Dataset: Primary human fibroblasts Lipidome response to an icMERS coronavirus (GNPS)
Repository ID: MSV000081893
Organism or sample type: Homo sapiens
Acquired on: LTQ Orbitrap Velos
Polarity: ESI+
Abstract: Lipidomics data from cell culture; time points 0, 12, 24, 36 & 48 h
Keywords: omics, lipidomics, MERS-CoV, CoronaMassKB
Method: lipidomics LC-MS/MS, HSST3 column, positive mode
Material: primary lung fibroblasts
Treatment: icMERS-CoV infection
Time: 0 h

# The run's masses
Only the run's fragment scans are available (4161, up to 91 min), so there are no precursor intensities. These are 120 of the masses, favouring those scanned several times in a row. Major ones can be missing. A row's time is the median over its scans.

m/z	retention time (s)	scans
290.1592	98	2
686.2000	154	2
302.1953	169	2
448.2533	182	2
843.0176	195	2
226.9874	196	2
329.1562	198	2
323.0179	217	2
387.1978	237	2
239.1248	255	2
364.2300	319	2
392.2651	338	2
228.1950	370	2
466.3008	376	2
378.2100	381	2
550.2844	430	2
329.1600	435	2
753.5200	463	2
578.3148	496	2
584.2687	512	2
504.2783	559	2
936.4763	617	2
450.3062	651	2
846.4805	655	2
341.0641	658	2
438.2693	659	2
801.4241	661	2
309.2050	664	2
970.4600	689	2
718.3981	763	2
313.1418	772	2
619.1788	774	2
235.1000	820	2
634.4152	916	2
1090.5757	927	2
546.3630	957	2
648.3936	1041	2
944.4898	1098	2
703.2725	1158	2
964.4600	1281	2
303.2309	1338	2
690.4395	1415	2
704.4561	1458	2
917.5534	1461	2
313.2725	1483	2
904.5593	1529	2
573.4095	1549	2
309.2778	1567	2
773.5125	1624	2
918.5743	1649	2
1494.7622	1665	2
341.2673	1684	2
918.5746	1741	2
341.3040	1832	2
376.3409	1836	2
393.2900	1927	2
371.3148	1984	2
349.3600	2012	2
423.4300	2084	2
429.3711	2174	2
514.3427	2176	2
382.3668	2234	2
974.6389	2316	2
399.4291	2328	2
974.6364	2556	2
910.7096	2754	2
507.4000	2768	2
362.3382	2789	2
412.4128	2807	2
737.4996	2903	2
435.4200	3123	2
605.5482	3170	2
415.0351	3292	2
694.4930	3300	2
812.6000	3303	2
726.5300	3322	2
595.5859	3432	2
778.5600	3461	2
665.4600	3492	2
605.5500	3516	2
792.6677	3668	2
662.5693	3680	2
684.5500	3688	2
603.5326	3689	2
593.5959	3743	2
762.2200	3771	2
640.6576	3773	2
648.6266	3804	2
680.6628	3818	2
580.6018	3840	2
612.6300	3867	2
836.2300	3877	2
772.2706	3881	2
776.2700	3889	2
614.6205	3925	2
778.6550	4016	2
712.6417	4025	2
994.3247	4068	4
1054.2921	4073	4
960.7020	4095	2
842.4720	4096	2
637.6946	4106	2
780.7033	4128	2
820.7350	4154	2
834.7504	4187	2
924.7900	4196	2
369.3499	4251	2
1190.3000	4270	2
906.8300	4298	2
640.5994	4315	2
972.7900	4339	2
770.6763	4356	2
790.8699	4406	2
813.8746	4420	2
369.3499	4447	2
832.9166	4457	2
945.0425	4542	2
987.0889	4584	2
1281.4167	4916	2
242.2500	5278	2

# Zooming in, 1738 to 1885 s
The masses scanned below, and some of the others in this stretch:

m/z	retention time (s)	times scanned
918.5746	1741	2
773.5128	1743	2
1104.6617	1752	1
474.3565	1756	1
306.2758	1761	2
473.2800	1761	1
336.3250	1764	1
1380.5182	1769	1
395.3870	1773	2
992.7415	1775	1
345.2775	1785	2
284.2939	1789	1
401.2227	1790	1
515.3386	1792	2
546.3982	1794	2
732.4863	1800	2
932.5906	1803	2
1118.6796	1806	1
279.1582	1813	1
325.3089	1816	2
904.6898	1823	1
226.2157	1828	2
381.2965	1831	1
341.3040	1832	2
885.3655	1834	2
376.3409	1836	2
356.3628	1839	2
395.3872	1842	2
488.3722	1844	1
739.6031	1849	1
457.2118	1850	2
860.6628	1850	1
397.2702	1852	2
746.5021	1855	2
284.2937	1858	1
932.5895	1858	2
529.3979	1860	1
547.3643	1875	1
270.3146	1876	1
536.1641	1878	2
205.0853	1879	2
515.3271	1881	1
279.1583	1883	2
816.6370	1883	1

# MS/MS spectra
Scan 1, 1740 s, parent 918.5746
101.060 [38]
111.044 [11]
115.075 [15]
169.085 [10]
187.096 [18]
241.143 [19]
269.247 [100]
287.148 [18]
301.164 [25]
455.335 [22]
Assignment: Best ion formula, uncertain: C47H84NO16+.
Peak assignments:
  455.335 C26H47O6+
  301.164 C15H25O6+
  287.148 C14H23O6+
  269.247 C17H33O2+
  241.143 C13H21O4+
  187.096 C9H15O4+
  169.085 C9H13O3+
  115.075 C6H11O2+
  111.044 C6H7O2+
  101.060 C5H9O2+

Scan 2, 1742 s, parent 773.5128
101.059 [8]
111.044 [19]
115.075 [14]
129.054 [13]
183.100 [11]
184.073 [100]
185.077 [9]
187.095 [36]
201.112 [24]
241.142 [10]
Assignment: Small ions: 129.054 C6H9O3+, 115.075 C6H11O2+.

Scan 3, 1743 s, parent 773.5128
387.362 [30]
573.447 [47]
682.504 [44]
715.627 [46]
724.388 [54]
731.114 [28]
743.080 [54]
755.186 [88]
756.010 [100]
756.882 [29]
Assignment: Best ion formula, uncertain: C40H73N2O12+. Much of the strong signal is not assigned to this ion.

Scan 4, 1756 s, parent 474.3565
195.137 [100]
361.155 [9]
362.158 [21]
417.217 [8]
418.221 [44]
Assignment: Likely formula C29H44O4 ([M+NH4]+, ion C29H48NO4+).
Peak assignments:
  195.137 C12H19O2+

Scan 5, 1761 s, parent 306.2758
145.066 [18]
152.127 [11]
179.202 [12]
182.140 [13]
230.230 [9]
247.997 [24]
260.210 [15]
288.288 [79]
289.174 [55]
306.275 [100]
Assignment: Best ion formula, uncertain: C18H37NNaO+. Another ion of the same compound would help confirm this.

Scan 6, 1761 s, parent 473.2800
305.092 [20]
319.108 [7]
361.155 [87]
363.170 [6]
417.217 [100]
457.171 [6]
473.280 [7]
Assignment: Likely formula C28H41O4P ([M+H]+, ion C28H42O4P+).
Peak assignments:
  473.280 C28H42O4P+ (precursor)
  417.217 C24H34O4P+ (loss of C4H8)
  363.170 C20H28O4P+
  361.155 C20H26O4P+
  319.108 C17H20O4P+
  305.092 C16H18O4P+
Candidates for C28H41O4P [M+H]+, with the chance of each:
  CC(C)(C)c1cc2c(c(C(C)(C)C)c1)OP(=O)(O)Oc1c-2cc(C(C)(C)C)cc1C(C)(C)C: 0.40
  CCCc1cc2c(c(C(C)(C)C)c1)OP(=O)(O)Oc1c(cc(CCC)cc1C(C)(C)C)CC2: 0.03
  other: 0.57

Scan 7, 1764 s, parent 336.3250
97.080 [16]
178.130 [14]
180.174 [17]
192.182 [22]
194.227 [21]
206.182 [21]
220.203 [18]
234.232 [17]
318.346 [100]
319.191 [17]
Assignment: Best ion formula, uncertain: C22H42NO+. A better scan would help confirm this. Much of the strong signal is not assigned to this ion.

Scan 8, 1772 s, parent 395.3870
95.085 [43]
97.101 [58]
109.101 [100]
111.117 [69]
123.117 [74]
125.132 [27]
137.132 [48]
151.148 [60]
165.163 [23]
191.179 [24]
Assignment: Likely formula C26H50O2 ([M+H]+, ion C26H51O2+).
Peak assignments:
  191.179 C14H23+
  165.163 C12H21+
  151.148 C11H19+
  137.132 C10H17+
  125.132 C9H17+
  123.117 C9H15+
  111.117 C8H15+
  109.101 C8H13+
  97.101 C7H13+
  95.085 C7H11+

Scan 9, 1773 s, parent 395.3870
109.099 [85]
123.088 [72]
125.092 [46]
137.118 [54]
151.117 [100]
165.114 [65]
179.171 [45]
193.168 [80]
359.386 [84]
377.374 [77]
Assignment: Composition C26H51O2+; not identified further. A better scan would help confirm this. Much of the strong signal is not assigned to this ion.

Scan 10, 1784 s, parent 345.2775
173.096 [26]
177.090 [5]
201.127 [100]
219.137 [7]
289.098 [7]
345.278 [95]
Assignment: Composition C23H37O2+; not identified further.
Peak assignments:
  345.278 C23H37O2+ (precursor)
  219.137 C14H19O2+
  201.127 C14H17O+
  177.090 C11H13O2+
  173.096 C12H13O+

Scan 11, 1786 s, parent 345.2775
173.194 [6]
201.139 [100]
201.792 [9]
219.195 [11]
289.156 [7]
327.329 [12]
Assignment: Composition C23H37O2+; not identified further. A better scan would help confirm this. Much of the strong signal is not assigned to this ion.

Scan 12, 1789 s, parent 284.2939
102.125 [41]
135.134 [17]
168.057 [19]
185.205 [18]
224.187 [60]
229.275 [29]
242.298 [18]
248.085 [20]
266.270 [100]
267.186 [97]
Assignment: Best ion formula, uncertain: C18H38NO+.

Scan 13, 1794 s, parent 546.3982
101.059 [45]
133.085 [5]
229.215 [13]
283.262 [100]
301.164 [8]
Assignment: Candidate ion formulas, none certain: C29H56NO8+ 0.70. Under C29H56NO8+: fragment formulas: 301.164 C15H25O6+, 283.262 C18H35O2+, 229.215 C14H29O2+, 101.059 C5H9O2+.

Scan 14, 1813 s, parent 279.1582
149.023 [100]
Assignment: C16H22O4, [M+H]+: Dibutyl phthalate or an isomer (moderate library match). CCCCOC(=O)c1ccccc1C(=O)OCCCC.
Peak assignments:
  149.023 C8H5O3+

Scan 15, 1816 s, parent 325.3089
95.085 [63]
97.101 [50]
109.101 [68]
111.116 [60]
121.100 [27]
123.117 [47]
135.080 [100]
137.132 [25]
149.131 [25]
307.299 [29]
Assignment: Likely formula C21H40O2 ([M+H]+, ion C21H41O2+).
Peak assignments:
  307.299 C21H39O+ (loss of H2O)
  149.131 C11H17+
  137.132 C10H17+
  123.117 C9H15+
  121.100 C9H13+
  111.116 C8H15+
  109.101 C8H13+
  97.101 C7H13+
  95.085 C7H11+

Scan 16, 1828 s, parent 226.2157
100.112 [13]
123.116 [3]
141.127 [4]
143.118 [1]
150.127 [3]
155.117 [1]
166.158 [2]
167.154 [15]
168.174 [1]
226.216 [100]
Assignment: Best ion formula, uncertain: C14H28NO+. A better scan would help confirm this.
Peak assignments:
  226.216 C14H28NO+ (precursor)
  168.174 C11H22N+ (loss of C3H6O)
  166.158 C11H20N+ (loss of C3H8O)
  141.127 C9H17O+ (loss of C5H11N)
  123.116 C9H15+
  100.112 C6H14N+

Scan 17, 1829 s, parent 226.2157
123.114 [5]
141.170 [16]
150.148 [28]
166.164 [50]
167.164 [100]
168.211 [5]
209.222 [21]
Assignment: Best ion formula, uncertain: C14H28NO+. A better scan would help confirm this. Much of the strong signal is not assigned to this ion.

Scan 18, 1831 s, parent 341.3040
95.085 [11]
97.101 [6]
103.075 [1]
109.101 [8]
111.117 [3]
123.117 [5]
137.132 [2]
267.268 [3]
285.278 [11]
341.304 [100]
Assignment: Composition C21H41O3+; not identified further.
Peak assignments:
  341.304 C21H41O3+ (precursor)
  285.278 C18H37O2+ (loss of C3H4O)
  267.268 C18H35O+ (loss of C3H6O2)
  137.132 C10H17+
  123.117 C9H15+
  111.117 C8H15+
  109.101 C8H13+
  103.075 C5H11O2+
  97.101 C7H13+
  95.085 C7H11+

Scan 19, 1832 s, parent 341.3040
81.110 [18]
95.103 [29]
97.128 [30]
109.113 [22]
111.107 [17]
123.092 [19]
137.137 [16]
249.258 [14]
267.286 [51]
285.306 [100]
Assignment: Composition C21H41O3+; not identified further. A better scan would help confirm this. Much of the strong signal is not assigned to this ion.

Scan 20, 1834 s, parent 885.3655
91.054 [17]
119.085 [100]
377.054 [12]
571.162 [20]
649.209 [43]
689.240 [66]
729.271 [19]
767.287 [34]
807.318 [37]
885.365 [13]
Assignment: Likely formula C53H58O8P2 ([M+H]+, ion C53H59O8P2+).
Peak assignments:
  885.365 C53H59O8P2+ (precursor)
  807.318 C47H53O8P2+ (loss of C6H6)
  729.271 C41H47O8P2+
  377.054 C14H19O8P2+
  119.085 C9H11+
  91.054 C7H7+
Candidates for C53H58O8P2 [M+H]+, with the chance of each:
  CC(C)(c1ccccc1)c1ccc(OP2(=O)OCC3(CO2)COP(=O)(Oc2ccc(C(C)(C)c4ccccc4)cc2C(C)(C)c2ccccc2)OC3)c(C(C)(C)c2ccccc2)c1: 0.41
  other: 0.59

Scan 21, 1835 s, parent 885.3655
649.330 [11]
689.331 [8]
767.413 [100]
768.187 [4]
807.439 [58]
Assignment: Best ion formula, uncertain: C53H59O8P2+. A better scan would help confirm this. Much of the strong signal is not assigned to this ion.

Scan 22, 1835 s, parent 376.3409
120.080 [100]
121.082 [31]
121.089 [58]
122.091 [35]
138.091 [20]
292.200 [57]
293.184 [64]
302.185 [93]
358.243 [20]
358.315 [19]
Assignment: Small ions: 120.080 C8H10N+. Often a marker: 120.080 (phenylalanine immonium); isomers are possible.

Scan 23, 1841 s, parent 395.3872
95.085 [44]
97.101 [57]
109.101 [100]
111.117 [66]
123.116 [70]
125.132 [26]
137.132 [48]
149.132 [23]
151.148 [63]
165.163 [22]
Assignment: Likely formula C26H50O2 ([M+H]+, ion C26H51O2+).
Peak assignments:
  165.163 C12H21+
  151.148 C11H19+
  149.132 C11H17+
  137.132 C10H17+
  125.132 C9H17+
  123.116 C9H15+
  111.117 C8H15+
  109.101 C8H13+
  97.101 C7H13+
  95.085 C7H11+

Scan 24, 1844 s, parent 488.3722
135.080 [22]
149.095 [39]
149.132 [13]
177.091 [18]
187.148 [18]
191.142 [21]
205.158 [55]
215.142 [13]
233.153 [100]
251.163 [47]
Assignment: Likely formula C30H46O4 ([M+NH4]+, ion C30H50NO4+).
Peak assignments:
  251.163 C15H23O3+
  233.153 C15H21O2+
  215.142 C15H19O+
  205.158 C14H21O+
  191.142 C13H19O+
  187.148 C14H19+
  177.091 C11H13O2+
  149.132 C11H17+
  149.095 C10H13O+
  135.080 C9H11O+

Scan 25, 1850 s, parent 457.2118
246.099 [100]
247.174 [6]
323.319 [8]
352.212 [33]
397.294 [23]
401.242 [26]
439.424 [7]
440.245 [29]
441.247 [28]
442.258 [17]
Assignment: Best ion formula, uncertain: C29H25N6+. A better scan would help confirm this. Much of the strong signal is not assigned to this ion.

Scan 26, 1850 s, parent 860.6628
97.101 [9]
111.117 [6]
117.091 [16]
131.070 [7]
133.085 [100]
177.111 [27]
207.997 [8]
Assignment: Likely formula C44H90O14 ([M+NH4]+, ion C44H94NO14+).
Peak assignments:
  177.111 C8H17O4+
  133.085 C6H13O3+
  131.070 C6H11O3+
  117.091 C6H13O2+
  111.117 C8H15+
  97.101 C7H13+
Candidates for C44H90O14 [M+NH4]+, with the chance of each:
  CCCCCCCCCCCCCCCCCCOCCOCCOCCOCCOCCOCCOCCOCCOCCOCCOCCOCCOCCO: 0.53
  other: 0.47

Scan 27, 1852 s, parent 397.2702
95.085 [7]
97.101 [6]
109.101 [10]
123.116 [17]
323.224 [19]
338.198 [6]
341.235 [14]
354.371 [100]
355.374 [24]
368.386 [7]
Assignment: Small ions: 123.116 C9H15+, 109.101 C8H13+, 97.101 C7H13+, 95.085 C7H11+.

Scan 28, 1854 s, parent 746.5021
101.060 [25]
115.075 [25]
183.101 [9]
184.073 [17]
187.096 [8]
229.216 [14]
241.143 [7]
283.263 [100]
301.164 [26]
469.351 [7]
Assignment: Small ions: 115.075 C6H11O2+, 101.060 C5H9O2+. Candidate ion formulas, none certain: C39H72NO12+ 0.43.

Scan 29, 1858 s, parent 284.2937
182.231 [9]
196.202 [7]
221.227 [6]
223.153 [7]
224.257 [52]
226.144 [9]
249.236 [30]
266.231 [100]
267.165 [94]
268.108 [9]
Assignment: Best ion formula, uncertain: C18H38NO+. Much of the strong signal is not assigned to this ion.

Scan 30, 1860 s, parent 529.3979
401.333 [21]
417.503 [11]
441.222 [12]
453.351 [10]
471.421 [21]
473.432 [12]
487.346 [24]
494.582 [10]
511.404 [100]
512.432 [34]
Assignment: Best ion formula, uncertain: C32H53N2O4+. Much of the strong signal is not assigned to this ion.

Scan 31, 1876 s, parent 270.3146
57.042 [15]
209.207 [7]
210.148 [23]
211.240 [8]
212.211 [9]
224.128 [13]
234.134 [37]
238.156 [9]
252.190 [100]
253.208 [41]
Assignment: Best ion formula, uncertain: C18H40N+. Much of the strong signal is not assigned to this ion.

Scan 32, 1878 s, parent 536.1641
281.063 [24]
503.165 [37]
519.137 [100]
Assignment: Likely siloxane background ion. A better scan would help confirm this.

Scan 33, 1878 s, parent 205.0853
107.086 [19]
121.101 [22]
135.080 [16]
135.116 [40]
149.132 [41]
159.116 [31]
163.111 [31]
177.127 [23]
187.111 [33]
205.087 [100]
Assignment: Best ion formula, uncertain: C12H13O3+. A better scan would help confirm this.

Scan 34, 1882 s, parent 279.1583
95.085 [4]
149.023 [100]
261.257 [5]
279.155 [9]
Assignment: C16H22O4, [M+H]+: Dibutyl phthalate or an isomer (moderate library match). c1(C(=O)OCCCC)ccccc1C(=O)OCCCC.
Peak assignments:
  279.155 C16H23O4+ (precursor)
  149.023 C8H5O3+
  95.085 C7H11+

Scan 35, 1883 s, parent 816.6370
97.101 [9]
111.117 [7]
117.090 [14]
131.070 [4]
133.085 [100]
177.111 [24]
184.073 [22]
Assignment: Tentatively CCCCCCCCCCCCCCCCCCOCCOCCOCCOCCOCCOCCOCCOCCOCCOCCOCCOCCO or a related isomer (C42H86O13, [M+NH4]+).
Peak assignments:
  177.111 C8H17O4+
  133.085 C6H13O3+
  131.070 C6H11O3+
  117.090 C6H13O2+
  111.117 C8H15+
  97.101 C7H13+
Candidates for C42H86O13 [M+NH4]+, with the chance of each:
  CCCCCCCCCCCCCCCCCCOCCOCCOCCOCCOCCOCCOCCOCCOCCOCCOCCOCCO: 0.48
  other: 0.52

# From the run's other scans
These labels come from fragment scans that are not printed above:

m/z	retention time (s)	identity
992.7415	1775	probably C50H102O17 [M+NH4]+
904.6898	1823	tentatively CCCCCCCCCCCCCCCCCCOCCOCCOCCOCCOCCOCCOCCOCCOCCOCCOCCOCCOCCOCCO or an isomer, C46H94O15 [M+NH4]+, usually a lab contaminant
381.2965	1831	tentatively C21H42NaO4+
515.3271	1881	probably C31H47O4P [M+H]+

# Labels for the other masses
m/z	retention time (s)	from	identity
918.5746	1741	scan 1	tentatively C47H84NO16+
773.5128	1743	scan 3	tentatively C40H73N2O12+ (the spectrum may be mixed)
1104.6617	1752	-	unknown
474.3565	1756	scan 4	probably C29H44O4 [M+NH4]+
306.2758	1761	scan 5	tentatively C18H37NNaO+
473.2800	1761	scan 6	probably C28H41O4P [M+H]+
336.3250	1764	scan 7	tentatively C22H42NO+ (the spectrum may be mixed)
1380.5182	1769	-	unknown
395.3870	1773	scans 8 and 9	probably C26H50O2 [M+H]+
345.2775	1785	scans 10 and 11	C23H37O2+
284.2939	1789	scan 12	tentatively C18H38NO+
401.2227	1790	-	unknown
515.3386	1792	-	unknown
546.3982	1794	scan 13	unknown
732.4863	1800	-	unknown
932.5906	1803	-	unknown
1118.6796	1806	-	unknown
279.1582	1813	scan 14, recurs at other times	tentatively Dibutyl phthalate or an isomer, C16H22O4 [M+H]+, usually a lab contaminant (perhaps background, or a peak's tail)
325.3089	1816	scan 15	probably C21H40O2 [M+H]+
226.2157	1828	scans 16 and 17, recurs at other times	tentatively C14H28NO+ (perhaps background, or a peak's tail)
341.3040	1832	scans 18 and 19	C21H41O3+
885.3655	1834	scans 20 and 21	probably C53H58O8P2 [M+H]+
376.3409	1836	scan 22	unknown
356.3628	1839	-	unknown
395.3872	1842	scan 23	probably C26H50O2 [M+H]+
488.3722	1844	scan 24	probably C30H46O4 [M+NH4]+
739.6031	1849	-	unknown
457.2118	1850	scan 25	tentatively C29H25N6+ (the spectrum may be mixed)
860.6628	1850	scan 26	probably C44H90O14 [M+NH4]+
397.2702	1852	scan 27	unknown
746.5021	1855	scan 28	unknown
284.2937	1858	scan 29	tentatively C18H38NO+ (the spectrum may be mixed)
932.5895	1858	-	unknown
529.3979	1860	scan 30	tentatively C32H53N2O4+ (the spectrum may be mixed)
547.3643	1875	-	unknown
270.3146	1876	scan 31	tentatively C18H40N+ (the spectrum may be mixed)
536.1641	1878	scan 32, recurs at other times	probably a siloxane background ion (perhaps background, or a peak's tail)
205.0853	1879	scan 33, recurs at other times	tentatively C12H13O3+ (perhaps background, or a peak's tail)
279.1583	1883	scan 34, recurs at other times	tentatively Dibutyl phthalate or an isomer, C16H22O4 [M+H]+, usually a lab contaminant (perhaps background, or a peak's tail)
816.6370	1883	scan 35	tentatively CCCCCCCCCCCCCCCCCCOCCOCCOCCOCCOCCOCCOCCOCCOCCOCCOCCOCCO or an isomer, C42H86O13 [M+NH4]+, usually a lab contaminant